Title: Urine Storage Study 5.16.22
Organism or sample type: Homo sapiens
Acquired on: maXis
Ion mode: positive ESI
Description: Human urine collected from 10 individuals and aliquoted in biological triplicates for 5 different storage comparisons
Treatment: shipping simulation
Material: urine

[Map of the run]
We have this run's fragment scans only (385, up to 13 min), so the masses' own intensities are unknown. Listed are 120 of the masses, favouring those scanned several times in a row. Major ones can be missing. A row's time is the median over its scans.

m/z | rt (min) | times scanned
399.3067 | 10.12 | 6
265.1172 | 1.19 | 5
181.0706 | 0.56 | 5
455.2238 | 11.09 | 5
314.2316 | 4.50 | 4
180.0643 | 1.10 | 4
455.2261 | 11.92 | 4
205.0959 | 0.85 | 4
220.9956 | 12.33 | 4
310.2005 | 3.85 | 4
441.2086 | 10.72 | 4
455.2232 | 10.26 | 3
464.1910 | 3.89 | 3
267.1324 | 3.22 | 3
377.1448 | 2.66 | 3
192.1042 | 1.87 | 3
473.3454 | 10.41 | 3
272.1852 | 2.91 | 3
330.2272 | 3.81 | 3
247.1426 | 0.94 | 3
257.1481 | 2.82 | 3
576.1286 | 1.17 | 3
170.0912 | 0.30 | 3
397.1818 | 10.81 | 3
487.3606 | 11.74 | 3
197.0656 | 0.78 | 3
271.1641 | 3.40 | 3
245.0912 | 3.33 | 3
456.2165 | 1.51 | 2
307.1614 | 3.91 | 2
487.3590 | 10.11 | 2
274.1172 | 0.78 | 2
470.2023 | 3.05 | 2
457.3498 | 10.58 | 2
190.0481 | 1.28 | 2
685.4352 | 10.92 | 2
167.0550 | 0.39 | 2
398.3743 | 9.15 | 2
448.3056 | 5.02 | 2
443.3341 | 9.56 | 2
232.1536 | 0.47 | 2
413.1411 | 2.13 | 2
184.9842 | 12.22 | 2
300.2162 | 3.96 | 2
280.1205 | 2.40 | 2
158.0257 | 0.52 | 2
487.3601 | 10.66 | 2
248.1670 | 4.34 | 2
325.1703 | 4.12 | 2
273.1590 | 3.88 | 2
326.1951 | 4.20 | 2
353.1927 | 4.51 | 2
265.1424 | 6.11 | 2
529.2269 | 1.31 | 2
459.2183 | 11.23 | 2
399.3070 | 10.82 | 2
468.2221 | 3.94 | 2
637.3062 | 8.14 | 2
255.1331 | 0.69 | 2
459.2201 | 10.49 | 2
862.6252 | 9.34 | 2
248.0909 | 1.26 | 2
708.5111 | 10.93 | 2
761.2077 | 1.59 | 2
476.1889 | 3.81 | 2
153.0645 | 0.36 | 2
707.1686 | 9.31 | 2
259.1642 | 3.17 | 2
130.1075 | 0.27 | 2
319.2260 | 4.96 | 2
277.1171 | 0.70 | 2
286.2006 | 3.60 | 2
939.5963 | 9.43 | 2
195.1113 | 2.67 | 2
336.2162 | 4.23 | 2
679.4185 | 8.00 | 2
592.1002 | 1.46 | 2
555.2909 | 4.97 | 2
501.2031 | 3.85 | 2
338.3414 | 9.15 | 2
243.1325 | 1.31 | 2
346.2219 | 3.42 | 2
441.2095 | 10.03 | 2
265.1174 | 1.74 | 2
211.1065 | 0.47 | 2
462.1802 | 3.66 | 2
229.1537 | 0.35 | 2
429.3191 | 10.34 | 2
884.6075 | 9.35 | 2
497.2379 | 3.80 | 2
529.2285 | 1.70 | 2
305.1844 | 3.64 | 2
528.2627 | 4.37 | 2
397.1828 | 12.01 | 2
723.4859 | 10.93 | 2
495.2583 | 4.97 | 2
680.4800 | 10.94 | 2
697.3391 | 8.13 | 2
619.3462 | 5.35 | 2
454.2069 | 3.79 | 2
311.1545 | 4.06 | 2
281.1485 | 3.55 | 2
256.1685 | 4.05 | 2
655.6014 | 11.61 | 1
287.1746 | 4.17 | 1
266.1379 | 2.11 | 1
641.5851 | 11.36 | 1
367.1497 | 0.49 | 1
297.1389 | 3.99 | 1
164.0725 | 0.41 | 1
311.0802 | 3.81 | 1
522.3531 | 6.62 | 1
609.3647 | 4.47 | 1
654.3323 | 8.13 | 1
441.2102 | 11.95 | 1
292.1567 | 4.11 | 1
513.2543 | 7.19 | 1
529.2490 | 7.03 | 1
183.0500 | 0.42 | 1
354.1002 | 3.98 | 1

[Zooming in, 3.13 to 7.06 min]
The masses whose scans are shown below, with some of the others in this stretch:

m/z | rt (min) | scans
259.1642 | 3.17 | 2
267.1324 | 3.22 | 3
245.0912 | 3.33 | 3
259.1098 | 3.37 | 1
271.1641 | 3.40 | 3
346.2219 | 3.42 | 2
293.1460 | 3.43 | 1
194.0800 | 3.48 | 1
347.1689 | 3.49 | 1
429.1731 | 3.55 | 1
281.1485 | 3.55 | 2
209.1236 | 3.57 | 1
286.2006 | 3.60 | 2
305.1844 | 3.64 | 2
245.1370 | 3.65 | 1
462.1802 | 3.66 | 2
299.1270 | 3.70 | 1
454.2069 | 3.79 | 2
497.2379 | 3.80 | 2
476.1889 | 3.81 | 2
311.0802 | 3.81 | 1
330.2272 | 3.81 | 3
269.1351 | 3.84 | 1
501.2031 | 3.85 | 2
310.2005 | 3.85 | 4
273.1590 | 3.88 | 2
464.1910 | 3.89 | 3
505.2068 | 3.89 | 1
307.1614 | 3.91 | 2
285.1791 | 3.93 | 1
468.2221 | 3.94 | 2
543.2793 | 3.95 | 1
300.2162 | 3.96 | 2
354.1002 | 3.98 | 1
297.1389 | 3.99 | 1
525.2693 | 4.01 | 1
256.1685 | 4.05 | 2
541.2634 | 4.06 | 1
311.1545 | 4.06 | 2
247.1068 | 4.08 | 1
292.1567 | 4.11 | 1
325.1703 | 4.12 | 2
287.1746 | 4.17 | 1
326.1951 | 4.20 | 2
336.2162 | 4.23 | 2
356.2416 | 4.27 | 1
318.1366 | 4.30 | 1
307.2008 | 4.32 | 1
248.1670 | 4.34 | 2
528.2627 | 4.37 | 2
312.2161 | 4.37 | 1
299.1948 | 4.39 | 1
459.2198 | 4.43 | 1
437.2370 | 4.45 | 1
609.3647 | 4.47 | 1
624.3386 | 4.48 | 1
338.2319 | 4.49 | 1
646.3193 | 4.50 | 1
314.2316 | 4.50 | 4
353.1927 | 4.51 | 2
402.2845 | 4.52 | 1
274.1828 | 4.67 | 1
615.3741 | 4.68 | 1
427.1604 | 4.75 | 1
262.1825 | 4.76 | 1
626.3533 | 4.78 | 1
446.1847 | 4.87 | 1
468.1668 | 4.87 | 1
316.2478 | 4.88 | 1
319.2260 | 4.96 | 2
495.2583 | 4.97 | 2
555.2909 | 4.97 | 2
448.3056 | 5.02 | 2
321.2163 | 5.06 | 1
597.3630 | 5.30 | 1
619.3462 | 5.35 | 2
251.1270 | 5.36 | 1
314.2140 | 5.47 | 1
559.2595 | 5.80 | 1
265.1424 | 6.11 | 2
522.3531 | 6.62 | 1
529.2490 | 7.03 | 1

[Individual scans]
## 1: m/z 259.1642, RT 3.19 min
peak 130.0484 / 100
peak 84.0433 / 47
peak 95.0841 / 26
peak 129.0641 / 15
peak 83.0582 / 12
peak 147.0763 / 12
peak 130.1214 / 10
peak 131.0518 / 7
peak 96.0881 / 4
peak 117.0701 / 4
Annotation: [M+H]+ of C12H22N2O4; a weak lead is 4-methylhexanoylglutamine, CCC(C)CCC(=O)NC(CCC(N)=O)C(=O)O or something close to it. (p = 0.52). Class: Carboxylic acids and derivatives.
Assigned peaks:
130.1214 C7H16NO+ loss of C5H7NO3
130.0484 C5H8NO3+ loss of C7H15NO
129.0641 C5H9N2O2+ loss of C7H14O2
95.0841 C7H11+ loss of C5H12N2O4
84.0433 C4H6NO+ loss of C8H17NO3

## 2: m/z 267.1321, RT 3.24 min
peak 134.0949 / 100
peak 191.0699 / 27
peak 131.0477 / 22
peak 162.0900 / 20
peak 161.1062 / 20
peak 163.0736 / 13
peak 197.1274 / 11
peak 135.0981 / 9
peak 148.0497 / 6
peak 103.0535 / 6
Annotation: Tentative composition C13H19N2O4+. This spectrum alone may not be enough to confirm it. (p = 0.67).
Chance of each structure for C13H18N2O4 [M+H]+:
COC(=O)c1cc(NC(CC(C)C)C(=O)O)ccn1 12%
COC(=O)c1ccc(NC(CC(C)C)C(=O)O)cn1 (in silico) 11%
not listed 77%
Assigned peaks:
197.1274 C10H17N2O2+ loss of C3H2O2
191.0699 C11H11O3+ loss of C2H8N2O
163.0736 C10H11O2+ loss of C3H8N2O2
162.0900 C10H12NO+ loss of C3H7NO3
161.1062 C10H13N2+ loss of C3H6O4
134.0949 C9H12N+ loss of C4H7NO4
131.0477 C9H7O+ loss of C4H12N2O3
103.0535 C8H7+ loss of C5H12N2O4

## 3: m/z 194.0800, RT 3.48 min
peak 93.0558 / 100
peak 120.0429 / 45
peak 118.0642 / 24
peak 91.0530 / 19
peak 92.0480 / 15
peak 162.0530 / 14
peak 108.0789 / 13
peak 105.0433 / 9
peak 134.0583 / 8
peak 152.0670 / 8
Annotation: [M+H]+ of C10H11NO3; best candidate, uncertain: methyl 4-acetamidobenzoate, COC(=O)c1ccc(NC(C)=O)cc1. (p = 0.66).
Chance of each structure for C10H11NO3 [M+H]+:
methyl 4-acetamidobenzoate, COC(=O)c1ccc(NC(C)=O)cc1 66%
not listed 34%
Assigned peaks:
162.0530 C9H8NO2+ loss of CH4O
134.0583 C8H8NO+ loss of C2H4O2
120.0429 C7H6NO+ loss of C3H6O2
118.0642 C8H8N+ loss of C2H4O3
108.0789 C7H10N+ loss of C3H2O3
93.0558 C6H7N+•
92.0480 C6H6N+ loss of C4H6O3
91.0530 C7H7+ loss of C3H5NO3

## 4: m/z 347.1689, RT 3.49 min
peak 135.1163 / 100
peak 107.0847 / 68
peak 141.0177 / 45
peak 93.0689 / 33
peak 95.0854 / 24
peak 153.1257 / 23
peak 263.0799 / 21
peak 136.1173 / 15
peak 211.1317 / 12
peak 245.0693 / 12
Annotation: Likely formula C16H26O8 ([M+H]+, ion C16H27O8+). (p = 0.84).
Assigned peaks:
211.1317 C12H19O3+ loss of C4H8O5
153.1257 C10H17O+ loss of C6H10O7
141.0177 C6H5O4+
135.1163 C10H15+
107.0847 C8H11+
95.0854 C7H11+
93.0689 C7H9+

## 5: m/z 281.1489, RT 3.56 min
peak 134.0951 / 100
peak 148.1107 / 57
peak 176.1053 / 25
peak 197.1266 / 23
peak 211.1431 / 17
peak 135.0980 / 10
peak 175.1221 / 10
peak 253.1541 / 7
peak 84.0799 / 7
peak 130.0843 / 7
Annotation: Likely formula C14H20N2O4 ([M+H]+, ion C14H21N2O4+). (p = 0.83).
Chance of each structure for C14H20N2O4 [M+H]+:
CC(=O)NC(CCCCn1c(C)ccc1C=O)C(=O)O (in silico) 17%
not listed 83%
Assigned peaks:
253.1541 C13H21N2O3+ loss of CO
211.1431 C11H19N2O2+ loss of C3H2O2
197.1266 C10H17N2O2+ loss of C4H4O2
176.1053 C11H14NO+ loss of C3H7NO3
175.1221 C11H15N2+ loss of C3H6O4
148.1107 C10H14N+ loss of C4H7NO4
134.0951 C9H12N+ loss of C5H9NO4
130.0843 C6H12NO2+ loss of C8H9NO2
84.0799 C5H10N+ loss of C9H11NO4

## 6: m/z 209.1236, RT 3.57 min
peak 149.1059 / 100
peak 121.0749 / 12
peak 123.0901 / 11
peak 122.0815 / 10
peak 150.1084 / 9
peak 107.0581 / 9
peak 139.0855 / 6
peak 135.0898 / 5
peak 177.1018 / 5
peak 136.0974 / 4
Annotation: No annotation.

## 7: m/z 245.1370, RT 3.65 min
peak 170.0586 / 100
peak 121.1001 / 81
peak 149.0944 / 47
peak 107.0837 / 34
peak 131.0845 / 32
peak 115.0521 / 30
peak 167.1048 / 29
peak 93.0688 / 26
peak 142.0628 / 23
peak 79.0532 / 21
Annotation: Likely formula C12H20O5 ([M+H]+, ion C12H21O5+). (p = 0.96).
Assigned peaks:
167.1048 C10H15O2+ loss of C2H6O3
149.0944 C10H13O+
131.0845 C10H11+
121.1001 C9H13+ loss of C3H8O5
115.0521 C9H7+
107.0837 C8H11+ loss of C4H10O5
93.0688 C7H9+ loss of C5H12O5
79.0532 C6H7+ loss of C6H14O5

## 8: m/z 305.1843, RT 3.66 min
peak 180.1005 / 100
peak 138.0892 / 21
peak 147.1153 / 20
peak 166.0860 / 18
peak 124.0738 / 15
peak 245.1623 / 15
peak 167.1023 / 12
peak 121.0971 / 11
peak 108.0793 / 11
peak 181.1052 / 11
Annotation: The ion is C17H25N2O3+. This scan alone may not settle the call. (p = 0.95).
Assigned peaks:
245.1623 C15H21N2O+ loss of C2H4O2
180.1005 C10H14NO2+ loss of C7H11NO
147.1153 C11H15+ loss of C6H10N2O3
138.0892 C8H12NO+ loss of C9H13NO2
124.0738 C7H10NO+ loss of C10H15NO2
121.0971 C4H13N2O2+ loss of C13H12O
108.0793 C7H10N+ loss of C10H15NO3

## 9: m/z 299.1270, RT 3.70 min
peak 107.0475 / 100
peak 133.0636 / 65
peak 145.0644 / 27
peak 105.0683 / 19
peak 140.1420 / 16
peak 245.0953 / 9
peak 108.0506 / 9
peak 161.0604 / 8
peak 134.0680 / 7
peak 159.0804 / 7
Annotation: Likely Enterolactone, O=C1OCC(Cc2cccc(O)c2)C1Cc1cccc(O)c1 (C18H18O4, [M+H]+). (p = 0.87). Class: Furanoid lignans.
Chance of each structure for C18H18O4 [M+H]+:
Enterolactone, O=C1OCC(Cc2cccc(O)c2)C1Cc1cccc(O)c1 87%
not listed 13%
Assigned peaks:
245.0953 C18H13O+ loss of 3 H2O
145.0644 C10H9O+ loss of C8H10O3
133.0636 C9H9O+ loss of C9H10O3
107.0475 C7H7O+ (piece *Cc1cccc(O)c1)
105.0683 C8H9+ loss of C10H10O4

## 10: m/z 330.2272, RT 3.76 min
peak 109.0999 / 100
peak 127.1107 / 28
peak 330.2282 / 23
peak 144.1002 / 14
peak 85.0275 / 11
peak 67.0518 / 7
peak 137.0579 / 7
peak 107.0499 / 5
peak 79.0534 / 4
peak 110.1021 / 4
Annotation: Likely formula C17H31NO5 ([M+H]+, ion C17H32NO5+). (p = 0.87).
Assigned peaks:
330.2282 precursor
144.1002 C7H14NO2+ loss of C10H18O3
137.0579 C8H9O2+
127.1107 C8H15O+
109.0999 C8H13+
85.0275 C4H5O2+
79.0534 C6H7+

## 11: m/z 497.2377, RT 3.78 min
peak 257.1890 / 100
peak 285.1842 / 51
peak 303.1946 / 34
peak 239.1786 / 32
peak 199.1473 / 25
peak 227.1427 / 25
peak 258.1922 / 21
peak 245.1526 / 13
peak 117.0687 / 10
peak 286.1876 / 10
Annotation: Likely formula C25H36O10 ([M+H]+, ion C25H37O10+). (p = 0.88).
Assigned peaks:
303.1946 C19H27O3+ loss of C6H10O7
285.1842 C19H25O2+
257.1890 C18H25O+
245.1526 C16H21O2+
239.1786 C18H23+
199.1473 C15H19+
117.0687 C9H9+

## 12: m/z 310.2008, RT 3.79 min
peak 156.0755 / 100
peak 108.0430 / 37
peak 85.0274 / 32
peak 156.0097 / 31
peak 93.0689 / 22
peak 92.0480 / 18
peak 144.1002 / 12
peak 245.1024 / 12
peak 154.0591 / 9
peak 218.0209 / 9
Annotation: The ion is C17H28NO4+. (p = 0.98). Class: Fatty Acyls. This scan alone may not settle the call.
Assigned peaks:
144.1002 C7H14NO2+ loss of C10H14O2
108.0430 C6H6NO+
93.0689 C7H9+
92.0480 C6H6N+
85.0274 C4H5O2+

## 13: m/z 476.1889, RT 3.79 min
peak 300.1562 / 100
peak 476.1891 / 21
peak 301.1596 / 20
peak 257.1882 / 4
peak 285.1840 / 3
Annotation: Precursor loses C6H8O6 to 300.1562. Ranked ion formulas (unconfirmed): C22H31NNaO9+, score 0.17.

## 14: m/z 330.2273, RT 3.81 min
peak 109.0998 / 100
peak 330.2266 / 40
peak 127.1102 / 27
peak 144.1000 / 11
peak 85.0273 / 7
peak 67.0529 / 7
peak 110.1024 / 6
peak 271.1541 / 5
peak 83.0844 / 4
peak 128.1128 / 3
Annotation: Likely formula C17H31NO5 ([M+H]+, ion C17H32NO5+). (p = 0.88).
Assigned peaks:
330.2266 precursor
144.1000 C7H14NO2+ loss of C10H18O3
127.1102 C8H15O+
109.0998 C8H13+
85.0273 C4H5O2+
67.0529 C5H7+

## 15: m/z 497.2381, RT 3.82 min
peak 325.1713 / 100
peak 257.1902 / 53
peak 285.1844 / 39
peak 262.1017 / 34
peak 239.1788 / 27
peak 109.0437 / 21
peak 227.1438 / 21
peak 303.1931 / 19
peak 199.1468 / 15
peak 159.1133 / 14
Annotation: The ion is C25H37O10+. This scan alone may not settle the call.

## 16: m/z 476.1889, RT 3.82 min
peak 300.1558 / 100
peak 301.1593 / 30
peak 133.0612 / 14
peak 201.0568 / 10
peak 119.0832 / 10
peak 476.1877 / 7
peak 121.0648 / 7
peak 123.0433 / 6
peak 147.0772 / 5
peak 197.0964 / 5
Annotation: Likely formula C22H31NO9 ([M+Na]+, ion C22H31NNaO9+). This ion alone may not settle the call. (p = 0.77).
Assigned peaks:
476.1877 precursor
147.0772 C8H12NaO+
133.0612 C7H10NaO+
123.0433 C7H7O2+
121.0648 C8H9O+

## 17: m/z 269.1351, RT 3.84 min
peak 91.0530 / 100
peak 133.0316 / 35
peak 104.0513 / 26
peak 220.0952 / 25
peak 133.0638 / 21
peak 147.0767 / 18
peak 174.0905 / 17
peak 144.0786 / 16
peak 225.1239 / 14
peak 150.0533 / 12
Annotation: Low-mass fragments fit 91.0530 C7H7+.

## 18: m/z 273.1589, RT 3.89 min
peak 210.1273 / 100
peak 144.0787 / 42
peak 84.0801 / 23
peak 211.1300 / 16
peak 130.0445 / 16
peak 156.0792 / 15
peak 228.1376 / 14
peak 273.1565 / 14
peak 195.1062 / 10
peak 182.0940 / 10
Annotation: Tentative composition C16H21N2O2+. This spectrum alone may not be enough to confirm it. (p = 0.55).
Chance of each structure for C16H20N2O2 [M+H]+:
CC(C)CC1NC(C(=O)O)Cc2c1[nH]c1ccccc21 13%
CCCCC1NC(C(=O)O)Cc2c1[nH]c1ccccc21 3%
not listed 84%
Assigned peaks:
273.1565 precursor
228.1376 C15H18NO+ loss of CH3NO
210.1273 C15H16N+ loss of CH5NO2
182.0940 C13H12N+ loss of C3H9NO2
156.0792 C11H10N+ loss of C5H11NO2
144.0787 C10H10N+ loss of C6H11NO2
84.0801 C5H10N+ loss of C11H11NO2

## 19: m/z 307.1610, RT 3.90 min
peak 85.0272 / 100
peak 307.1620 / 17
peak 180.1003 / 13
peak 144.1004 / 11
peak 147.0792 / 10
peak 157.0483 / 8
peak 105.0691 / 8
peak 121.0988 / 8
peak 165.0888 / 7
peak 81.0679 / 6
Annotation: Tentative composition C14H24N2NaO4+. This ion alone may not settle the call. (p = 0.63).
Assigned peaks:
307.1620 precursor
180.1003 C10H14NO2+ loss of C4H10NNaO2
165.0888 C10H13O2+ loss of C4H11N2NaO2
157.0483 C7H9O4+ loss of C7H15N2Na
147.0792 C10H11O+
144.1004 C7H14NO2+ loss of C7H10NNaO2
105.0691 C8H9+
85.0272 C4H5O2+

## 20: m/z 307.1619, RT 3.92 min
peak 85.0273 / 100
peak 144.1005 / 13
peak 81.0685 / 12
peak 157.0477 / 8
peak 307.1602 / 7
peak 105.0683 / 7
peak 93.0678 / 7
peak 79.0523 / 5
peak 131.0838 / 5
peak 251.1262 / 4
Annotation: Tentative composition C14H24N2NaO4+. (p = 0.86). Class: Carboxylic acids and derivatives. This ion alone may not settle the call.
Assigned peaks:
307.1602 precursor
251.1262 C14H19O4+
157.0477 C7H9O4+ loss of C7H15N2Na
144.1005 C7H14NO2+ loss of C7H10NNaO2
131.0838 C10H11+
105.0683 C8H9+
85.0273 C4H5O2+
81.0685 C6H9+

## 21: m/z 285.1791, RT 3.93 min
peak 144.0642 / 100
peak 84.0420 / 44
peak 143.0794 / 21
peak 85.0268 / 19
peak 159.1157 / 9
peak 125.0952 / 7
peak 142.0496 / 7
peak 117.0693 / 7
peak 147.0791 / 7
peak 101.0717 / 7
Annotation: Likely formula C14H24N2O4 ([M+H]+, ion C14H25N2O4+). (p = 0.77).
Chance of each structure:
CCCCCC=CC(=O)NC(CCC(N)=O)C(=O)OC as [M+H]+ (in silico) 15%
CCCCCC(O)CC(=O)NC(CCC(N)=O)C(=O)OC as [M+H-H2O]+ (in silico) 5%
not listed 80%
Assigned peaks:
159.1157 C12H15+
147.0791 C10H11O+
144.0642 C6H10NO3+ loss of C8H15NO
143.0794 C6H11N2O2+ loss of C8H14O2
142.0496 C6H8NO3+ loss of C8H17NO
125.0952 C8H13O+ loss of C6H12N2O3
117.0693 C9H9+
85.0268 C4H5O2+

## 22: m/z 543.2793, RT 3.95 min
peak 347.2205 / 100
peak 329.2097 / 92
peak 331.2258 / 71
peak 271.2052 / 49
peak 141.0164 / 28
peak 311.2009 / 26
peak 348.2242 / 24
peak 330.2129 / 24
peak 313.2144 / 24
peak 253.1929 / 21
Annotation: Likely formula C27H42O11 ([M+H]+, ion C27H43O11+). (p = 0.75).
Chance of each structure for C27H42O11 [M+H]+:
Cortolone-3-glucuronide, CC12CC(OC3OC(C(=O)O)C(O)C(O)C3O)CCC1CCC1C2C(=O)CC2(C)C1CCC2(O)C(O)CO 27%
CC12CCC(O)CC1CCC1C2C(O)CC2(C)C1CCC2(O)C(=O)COC1OC(C(=O)O)C(O)C(O)C1O 10%
CC12CCC(OC3OC(C(=O)O)C(O)C(O)C3O)CC1CCC1C2C(=O)CC2(C)C1CCC2(O)C(O)CO 9%
CC12CCC(O)CC1CCC1C2C(=O)CC2(C)C1CCC2(OC(=O)C(O)C(O)C(O)C(O)CO)C(=O)CO 5%
not listed 49%
Assigned peaks:
347.2205 C21H31O4+ loss of C6H12O7
331.2258 C21H31O3+
329.2097 C21H29O3+
313.2144 C21H29O2+
253.1929 C19H25+
141.0164 C6H5O4+

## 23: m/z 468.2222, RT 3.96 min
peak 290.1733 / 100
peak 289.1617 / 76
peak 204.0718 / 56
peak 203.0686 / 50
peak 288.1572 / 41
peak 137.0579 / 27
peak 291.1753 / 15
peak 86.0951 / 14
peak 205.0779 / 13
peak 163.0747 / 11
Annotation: Likely formula C23H33NO9 ([M+H]+, ion C23H34NO9+). This scan alone may not settle the call. (p = 0.85).
Chance of each structure for C23H33NO9 [M+H]+:
COc1cc(CCCCC(=O)N2CCCCC2)ccc1OC1OC(C(=O)O)C(O)C(O)C1O (in silico) 16%
not listed 84%
Assigned peaks:
290.1733 C17H24NO3+ loss of C6H10O6
289.1617 C14H25O6+ loss of C9H9NO3
288.1572 C17H22NO3+ loss of C6H12O6
203.0686 C12H11O3+
163.0747 C10H11O2+
137.0579 C8H9O2+
86.0951 C5H12N+

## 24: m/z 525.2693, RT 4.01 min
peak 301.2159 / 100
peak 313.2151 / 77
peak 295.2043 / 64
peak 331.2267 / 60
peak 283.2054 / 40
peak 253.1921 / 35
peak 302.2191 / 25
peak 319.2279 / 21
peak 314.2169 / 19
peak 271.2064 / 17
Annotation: Appears at about the same time as scan 22, and together they fit one molecule, C27H42O11, as [M+H]+ there and [M+H-H2O]+ here. That would make the ion C27H41O10+.

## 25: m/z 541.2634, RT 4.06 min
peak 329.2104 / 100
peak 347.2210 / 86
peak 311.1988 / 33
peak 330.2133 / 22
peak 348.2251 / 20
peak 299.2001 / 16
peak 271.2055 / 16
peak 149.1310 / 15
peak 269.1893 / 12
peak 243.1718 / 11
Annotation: [M+H]+ of C27H40O11; a weak lead is CC12CCC(OC3OC(C(=O)O)C(O)C(O)C3O)CC1CCC1C2C(=O)CC2(C)C1CCC2(O)C(=O)CO or something close to it. (p = 0.51). Class: Steroids and steroid derivatives.
Chance of each structure for C27H40O11 [M+H]+:
CC12CCC(OC3OC(C(=O)O)C(O)C(O)C3O)CC1CCC1C2C(=O)CC2(C)C1CCC2(O)C(=O)CO 33%
CC12CCC(O)CC1CCC1C2C(=O)CC2(C)C1CCC2(O)C(=O)COC1OC(C(=O)O)C(O)C(O)C1O 23%
not listed 44%
Assigned peaks:
347.2210 C21H31O4+ loss of C6H10O7
329.2104 C21H29O3+
311.1988 C21H27O2+
269.1893 C19H25O+
243.1718 C17H23O+
149.1310 C11H17+

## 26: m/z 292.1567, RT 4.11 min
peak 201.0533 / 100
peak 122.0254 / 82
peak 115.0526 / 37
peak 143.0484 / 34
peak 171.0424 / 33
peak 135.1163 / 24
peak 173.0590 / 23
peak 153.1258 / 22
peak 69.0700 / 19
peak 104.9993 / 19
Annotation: Tentative composition C13H26NO4S+. (p = 0.54).
Assigned peaks:
153.1258 C10H17O+ loss of C3H9NO3S
143.0484 C10H7O+
135.1163 C10H15+
122.0254 C3H8NO2S+ loss of C10H18O2
115.0526 C9H7+
104.9993 C3H5O2S+ loss of C10H21NO2
69.0700 C5H9+

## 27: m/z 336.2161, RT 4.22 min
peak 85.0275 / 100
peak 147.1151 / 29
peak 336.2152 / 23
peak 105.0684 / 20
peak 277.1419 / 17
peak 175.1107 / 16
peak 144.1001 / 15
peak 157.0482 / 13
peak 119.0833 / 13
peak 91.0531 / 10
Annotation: A weak lead: CAR 12:4, C19H29NO4, [M+H]+. (p = 0.63).
Assigned peaks:
336.2152 precursor
277.1419 C16H21O4+ loss of C3H9N
175.1107 C12H15O+ loss of C7H15NO3
157.0482 C7H9O4+ loss of C12H21N
147.1151 C11H15+ loss of C8H15NO4
144.1001 C7H14NO2+ loss of C12H16O2
119.0833 C9H11+
105.0684 C8H9+
91.0531 C7H7+
85.0275 C4H5O2+

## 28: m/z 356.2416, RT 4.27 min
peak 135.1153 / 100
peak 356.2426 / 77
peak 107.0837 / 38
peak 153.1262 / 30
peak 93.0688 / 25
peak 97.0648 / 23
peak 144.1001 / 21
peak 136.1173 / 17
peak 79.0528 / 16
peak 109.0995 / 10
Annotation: Likely formula C19H33NO5 ([M+H]+, ion C19H34NO5+). (p = 0.70).
Assigned peaks:
356.2426 precursor
153.1262 C10H17O+
144.1001 C7H14NO2+
135.1153 C10H15+
109.0995 C8H13+
107.0837 C8H11+
97.0648 C6H9O+
93.0688 C7H9+
79.0528 C6H7+

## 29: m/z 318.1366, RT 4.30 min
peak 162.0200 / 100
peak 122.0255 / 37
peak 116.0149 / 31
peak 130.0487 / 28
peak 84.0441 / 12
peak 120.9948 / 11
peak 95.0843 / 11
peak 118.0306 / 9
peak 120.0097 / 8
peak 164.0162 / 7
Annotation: Tentative composition C14H24NO5S+. (p = 0.69). Class: Carboxylic acids and derivatives.
Assigned peaks:
162.0200 C5H8NO3S+ loss of C9H16O2
130.0487 C5H8NO3+ loss of C9H16O2S
122.0255 C3H8NO2S+ loss of C11H16O3
120.9948 C3H5O3S+ loss of C11H19NO2
120.0097 C3H6NO2S+ loss of C11H18O3
118.0306 C4H8NOS+
116.0149 C4H6NOS+
95.0843 C7H11+
84.0441 C4H6NO+

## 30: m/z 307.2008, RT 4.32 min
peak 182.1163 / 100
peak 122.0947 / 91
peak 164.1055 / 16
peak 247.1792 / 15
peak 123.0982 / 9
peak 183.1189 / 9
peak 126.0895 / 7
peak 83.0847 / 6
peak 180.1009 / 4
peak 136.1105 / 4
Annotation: Tentative composition C17H27N2O3+. (p = 0.51).
Assigned peaks:
247.1792 C15H23N2O+ loss of C2H4O2
182.1163 C10H16NO2+ loss of C7H11NO
180.1009 C10H14NO2+ loss of C7H13NO
164.1055 C10H14NO+ loss of C7H13NO2
136.1105 C9H14N+ loss of C8H13NO3
126.0895 C7H12NO+ loss of C10H15NO2
122.0947 C8H12N+ loss of C9H15NO3
83.0847 C6H11+

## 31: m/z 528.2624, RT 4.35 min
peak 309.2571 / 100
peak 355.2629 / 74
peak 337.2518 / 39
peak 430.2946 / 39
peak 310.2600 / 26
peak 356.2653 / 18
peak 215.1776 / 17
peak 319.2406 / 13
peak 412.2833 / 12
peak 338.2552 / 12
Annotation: Likely formula C26H41NO8S ([M+H]+, ion C26H42NO8S+). (p = 0.80). Class: Steroids and steroid derivatives.
Chance of each structure for C26H41NO8S [M+H]+:
CC(CCC(=O)NCC(=O)O)C1CCC2C3CCC4CC(OS(=O)(=O)O)CCC4(C)C3CC(=O)C12C (in silico) 12%
not listed 88%
Assigned peaks:
412.2833 C23H42NO3S+ loss of C3O5
355.2629 C21H39O2S+ loss of C5H3NO6
309.2571 C20H37S+
215.1776 C16H23+

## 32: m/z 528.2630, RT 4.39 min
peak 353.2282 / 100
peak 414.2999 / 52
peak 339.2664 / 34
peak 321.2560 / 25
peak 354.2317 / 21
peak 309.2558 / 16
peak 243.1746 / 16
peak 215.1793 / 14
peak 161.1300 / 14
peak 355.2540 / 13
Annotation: Likely formula C26H41NO8S ([M+H]+, ion C26H42NO8S+). (p = 0.77). Class: Steroids and steroid derivatives. This scan alone may not settle the call.
Assigned peaks:
309.2558 C23H33+
243.1746 C14H27OS+
215.1793 C13H27S+
161.1300 C12H17+

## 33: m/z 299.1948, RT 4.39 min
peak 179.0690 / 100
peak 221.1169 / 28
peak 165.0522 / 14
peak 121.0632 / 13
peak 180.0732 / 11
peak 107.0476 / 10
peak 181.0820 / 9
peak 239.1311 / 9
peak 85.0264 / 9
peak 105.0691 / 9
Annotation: Low-mass fragments fit 105.0691 C8H9+.

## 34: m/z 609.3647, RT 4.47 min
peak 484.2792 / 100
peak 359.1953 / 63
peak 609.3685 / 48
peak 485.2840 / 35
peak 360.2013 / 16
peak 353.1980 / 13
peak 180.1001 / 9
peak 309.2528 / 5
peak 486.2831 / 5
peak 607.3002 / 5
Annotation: Tentative composition C34H49N4O6+. (p = 0.66).
Assigned peaks:
180.1001 C10H14NO2+

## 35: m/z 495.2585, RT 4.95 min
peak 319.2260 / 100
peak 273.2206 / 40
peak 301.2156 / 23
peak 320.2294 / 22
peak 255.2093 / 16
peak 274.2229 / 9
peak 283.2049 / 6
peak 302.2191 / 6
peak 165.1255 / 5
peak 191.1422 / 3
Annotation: Tentative composition C26H39O9+. (p = 0.62).
Chance of each structure for C26H38O9 [M+H]+:
CC12CCC3C(CCC4C(C)(C(=O)OC5OC(C(=O)O)C(O)C(O)C5O)CCCC34C)(CC1=O)C2 (in silico) 11%
not listed 89%
Assigned peaks:
319.2260 C20H31O3+ loss of C6H8O6
301.2156 C20H29O2+ loss of C6H10O7
283.2049 C20H27O+
273.2206 C19H29O+
255.2093 C19H27+
165.1255 C11H17O+

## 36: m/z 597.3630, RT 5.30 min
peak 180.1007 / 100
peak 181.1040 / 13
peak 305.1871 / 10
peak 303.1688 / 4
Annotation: Likely Stercobilinogen, CCC1C(=O)NC(Cc2[nH]c(Cc3[nH]c(CC4NC(=O)C(C)C4CC)c(C)c3CCC(=O)O)c(CCC(=O)O)c2C)C1C (C33H48N4O6, [M+H]+). (p = 0.72). Class: Tetrapyrroles and derivatives.
Chance of each structure for C33H48N4O6 [M+H]+:
Stercobilinogen, CCC1C(=O)NC(Cc2[nH]c(Cc3[nH]c(CC4NC(=O)C(C)C4CC)c(C)c3CCC(=O)O)c(CCC(=O)O)c2C)C1C 72%
not listed 28%
Assigned peaks:
305.1871 C22H25O+
180.1007 C10H14NO2+

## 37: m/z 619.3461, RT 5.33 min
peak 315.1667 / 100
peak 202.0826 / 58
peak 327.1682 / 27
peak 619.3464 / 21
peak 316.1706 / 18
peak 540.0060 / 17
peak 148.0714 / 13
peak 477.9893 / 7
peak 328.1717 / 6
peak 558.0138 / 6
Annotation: Elutes with scan 36, and together they fit one molecule, C33H48N4O6, as [M+H]+ there and [M+Na]+ here. Likely Stercobilinogen, CCC1C(=O)NC(Cc2[nH]c(Cc3[nH]c(CC4NC(=O)C(C)C4CC)c(C)c3CCC(=O)O)c(CCC(=O)O)c2C)C1C (C33H48N4O6, [M+Na]+). (p = 0.71).
Chance of each structure for C33H48N4O6 [M+Na]+:
Stercobilinogen, CCC1C(=O)NC(Cc2[nH]c(Cc3[nH]c(CC4NC(=O)C(C)C4CC)c(C)c3CCC(=O)O)c(CCC(=O)O)c2C)C1C 71%
not listed 29%
Assigned peaks:
619.3464 precursor
202.0826 C10H13NNaO2+

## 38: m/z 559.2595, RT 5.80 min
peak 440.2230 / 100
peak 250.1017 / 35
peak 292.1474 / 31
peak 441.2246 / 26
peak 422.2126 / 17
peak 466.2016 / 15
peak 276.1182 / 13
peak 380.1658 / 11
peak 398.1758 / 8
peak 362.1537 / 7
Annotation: Likely formula C33H35FN2O5 ([M+H]+, ion C33H36FN2O5+). (p = 0.99). Class: Pyrroles.
Assigned peaks:
422.2126 C29H27FN2+•
380.1658 C26H21FN2+•
362.1537 C23H21FNO2+ loss of C10H15NO3
292.1474 C20H19FN+
250.1017 C17H13FN+

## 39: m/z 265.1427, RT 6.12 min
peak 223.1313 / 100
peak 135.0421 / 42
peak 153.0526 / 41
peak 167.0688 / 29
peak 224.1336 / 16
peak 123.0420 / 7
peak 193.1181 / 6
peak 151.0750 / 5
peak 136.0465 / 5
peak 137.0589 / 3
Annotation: The ion is C15H21O4+. (p = 1.00).
Assigned peaks:
223.1313 C13H19O3+ loss of C2H2O
167.0688 C9H11O3+ loss of C6H10O
153.0526 C8H9O3+ loss of C7H12O
151.0750 C9H11O2+ loss of C6H10O2
135.0421 C8H7O2+ loss of C7H14O2
123.0420 C7H7O2+ loss of C8H14O2

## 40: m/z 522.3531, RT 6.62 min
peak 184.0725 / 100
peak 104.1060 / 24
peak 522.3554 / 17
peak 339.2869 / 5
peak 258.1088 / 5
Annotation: The ion is C26H53NO7P+. (p = 1.00). Class: Glycerophospholipids.
Assigned peaks:
522.3554 precursor
339.2869 C21H39O3+ loss of C5H14NO4P
184.0725 C5H15NO4P+
104.1060 C5H14NO+

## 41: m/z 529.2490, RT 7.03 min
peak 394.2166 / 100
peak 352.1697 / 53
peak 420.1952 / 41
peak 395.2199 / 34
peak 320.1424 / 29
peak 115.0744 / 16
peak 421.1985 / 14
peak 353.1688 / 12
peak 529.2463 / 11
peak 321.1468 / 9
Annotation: Likely formula C32H33FN2O4 ([M+H]+, ion C32H34FN2O4+). (p = 0.90). Class: Pyrroles.
Chance of each structure for C32H33FN2O4 [M+H]+:
COC(=O)CCCCn1c(-c2ccc(F)cc2)c(-c2ccccc2)c(C(=O)Nc2ccc(O)cc2)c1C(C)C (in silico) 11%
COC(=O)CCCCn1c(-c2ccc(F)cc2)c(-c2ccccc2)c(C(=O)Nc2ccccc2O)c1C(C)C (in silico) 4%
not listed 85%
Assigned peaks:
529.2463 precursor
394.2166 C25H29FNO2+ loss of C7H5NO2
352.1697 C22H23FNO2+ loss of C10H11NO2
115.0744 C6H11O2+

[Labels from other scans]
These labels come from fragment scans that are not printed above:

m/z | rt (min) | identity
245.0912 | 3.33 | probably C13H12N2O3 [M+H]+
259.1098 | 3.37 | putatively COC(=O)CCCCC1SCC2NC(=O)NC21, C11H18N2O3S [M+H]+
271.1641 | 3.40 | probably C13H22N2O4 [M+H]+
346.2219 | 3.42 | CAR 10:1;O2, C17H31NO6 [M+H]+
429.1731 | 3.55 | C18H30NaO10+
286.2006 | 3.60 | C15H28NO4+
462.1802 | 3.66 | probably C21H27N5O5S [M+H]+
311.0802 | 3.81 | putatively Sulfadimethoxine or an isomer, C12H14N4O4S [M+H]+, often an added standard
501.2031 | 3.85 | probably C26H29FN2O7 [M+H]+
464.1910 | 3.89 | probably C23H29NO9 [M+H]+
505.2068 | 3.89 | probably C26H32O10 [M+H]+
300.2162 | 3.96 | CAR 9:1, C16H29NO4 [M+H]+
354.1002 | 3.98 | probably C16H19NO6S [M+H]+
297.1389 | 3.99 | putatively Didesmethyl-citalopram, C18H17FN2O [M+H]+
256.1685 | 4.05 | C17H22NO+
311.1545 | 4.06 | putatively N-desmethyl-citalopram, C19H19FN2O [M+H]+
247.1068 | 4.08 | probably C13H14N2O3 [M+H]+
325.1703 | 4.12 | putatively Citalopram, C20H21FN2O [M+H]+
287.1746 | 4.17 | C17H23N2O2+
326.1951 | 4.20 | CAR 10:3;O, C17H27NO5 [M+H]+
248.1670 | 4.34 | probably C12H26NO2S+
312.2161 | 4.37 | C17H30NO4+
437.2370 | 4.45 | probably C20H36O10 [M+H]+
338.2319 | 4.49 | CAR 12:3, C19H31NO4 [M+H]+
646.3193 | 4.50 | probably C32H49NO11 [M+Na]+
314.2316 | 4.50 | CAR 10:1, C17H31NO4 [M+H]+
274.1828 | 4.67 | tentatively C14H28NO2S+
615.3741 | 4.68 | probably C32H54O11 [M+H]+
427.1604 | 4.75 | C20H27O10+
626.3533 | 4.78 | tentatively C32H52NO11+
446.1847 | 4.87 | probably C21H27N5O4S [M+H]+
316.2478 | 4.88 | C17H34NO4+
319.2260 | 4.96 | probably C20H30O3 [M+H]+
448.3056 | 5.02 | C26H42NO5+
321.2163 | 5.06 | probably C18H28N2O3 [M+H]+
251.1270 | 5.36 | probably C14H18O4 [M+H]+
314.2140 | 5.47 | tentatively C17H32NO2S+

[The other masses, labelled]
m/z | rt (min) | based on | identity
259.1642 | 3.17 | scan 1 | tentatively 4-methylhexanoylglutamine or an isomer, C12H22N2O4 [M+H]+
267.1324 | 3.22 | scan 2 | tentatively C13H19N2O4+
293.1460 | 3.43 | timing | probably [M+Na]+ of the molecule that gives 271.1641 (C13H22N2O4)
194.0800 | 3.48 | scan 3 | tentatively methyl 4-acetamidobenzoate, C10H11NO3 [M+H]+
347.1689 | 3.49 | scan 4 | probably C16H26O8 [M+H]+
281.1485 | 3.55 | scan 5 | probably C14H20N2O4 [M+H]+
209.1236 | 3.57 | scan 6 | no label
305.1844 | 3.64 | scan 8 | probably C17H25N2O3+
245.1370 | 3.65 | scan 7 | probably C12H20O5 [M+H]+
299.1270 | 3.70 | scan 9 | likely Enterolactone, C18H18O4 [M+H]+
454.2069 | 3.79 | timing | probably [M+H]+ of the molecule that gives 476.1889 (C22H31NO9)
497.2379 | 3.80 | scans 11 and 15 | probably C25H36O10 [M+H]+
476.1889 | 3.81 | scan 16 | probably C22H31NO9 [M+Na]+
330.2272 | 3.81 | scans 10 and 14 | probably C17H31NO5 [M+H]+
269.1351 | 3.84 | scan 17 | no label
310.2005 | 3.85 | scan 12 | probably C17H28NO4+
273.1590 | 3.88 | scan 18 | tentatively C16H21N2O2+
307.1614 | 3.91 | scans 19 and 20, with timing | probably [M+Na]+ of the molecule that gives 285.1791 (C14H24N2O4)
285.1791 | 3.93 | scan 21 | probably C14H24N2O4 [M+H]+
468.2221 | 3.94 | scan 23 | probably C23H33NO9 [M+H]+
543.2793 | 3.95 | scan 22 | probably C27H42O11 [M+H]+
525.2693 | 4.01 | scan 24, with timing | probably [M+H-H2O]+ of the molecule that gives 543.2793 (C27H42O11)
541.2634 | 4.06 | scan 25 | tentatively CC12CCC(OC3OC(C(=O)O)C(O)C(O)C3O)CC1CCC1C2C(=O)CC2(C)C1CCC2(O)C(=O)CO or an isomer, C27H40O11 [M+H]+
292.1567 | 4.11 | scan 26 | tentatively C13H26NO4S+
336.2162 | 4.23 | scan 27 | tentatively CAR 12:4, C19H29NO4 [M+H]+
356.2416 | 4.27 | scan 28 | probably C19H33NO5 [M+H]+
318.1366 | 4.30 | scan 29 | tentatively C14H24NO5S+
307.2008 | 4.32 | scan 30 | tentatively C17H27N2O3+
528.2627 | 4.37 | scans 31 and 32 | probably C26H41NO8S [M+H]+
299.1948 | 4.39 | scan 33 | no label
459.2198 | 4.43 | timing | probably [M+Na]+ of the molecule that gives 437.2370 (C20H36O10)
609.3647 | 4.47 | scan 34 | tentatively C34H49N4O6+
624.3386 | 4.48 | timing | probably [M+H]+ of the molecule that gives 646.3193 (C32H49NO11)
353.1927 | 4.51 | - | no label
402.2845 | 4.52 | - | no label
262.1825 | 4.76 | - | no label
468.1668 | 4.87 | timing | probably [M+Na]+ of the molecule that gives 446.1847 (C21H27N5O4S)
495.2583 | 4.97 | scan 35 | tentatively C26H39O9+
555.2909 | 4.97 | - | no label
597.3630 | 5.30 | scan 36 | likely Stercobilinogen, C33H48N4O6 [M+H]+
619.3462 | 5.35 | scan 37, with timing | probably [M+Na]+ of the molecule that gives 597.3630 (likely Stercobilinogen)
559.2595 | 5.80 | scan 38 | probably C33H35FN2O5 [M+H]+
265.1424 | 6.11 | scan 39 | C15H21O4+
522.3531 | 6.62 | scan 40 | C26H53NO7P+
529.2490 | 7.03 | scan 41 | probably C32H33FN2O4 [M+H]+

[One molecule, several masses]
- At 3.40 min, 2 masses probably come from one molecule, C13H22N2O4: 271.1641 [M+H]+ and 293.1460 [M+Na]+.
- At 3.81 min, 2 masses probably come from one molecule, C22H31NO9: 476.1889 [M+Na]+ and 454.2069 [M+H]+.
- At 3.93 min, 2 masses probably come from one molecule, C14H24N2O4: 285.1791 [M+H]+ and 307.1614 [M+Na]+.
- At 3.95 min, 2 masses probably come from one molecule, C27H42O11: 543.2793 [M+H]+ and 525.2693 [M+H-H2O]+.
- At 4.45 min, 2 masses probably come from one molecule, C20H36O10: 437.2370 [M+H]+ and 459.2198 [M+Na]+.
- At 4.50 min, 2 masses probably come from one molecule, C32H49NO11: 646.3193 [M+Na]+ and 624.3386 [M+H]+.
- At 4.87 min, 2 masses probably come from one molecule, C21H27N5O4S: 446.1847 [M+H]+ and 468.1668 [M+Na]+.
- At 5.30 min, 2 masses probably come from one molecule, likely Stercobilinogen (C33H48N4O6): 597.3630 [M+H]+ and 619.3462 [M+Na]+.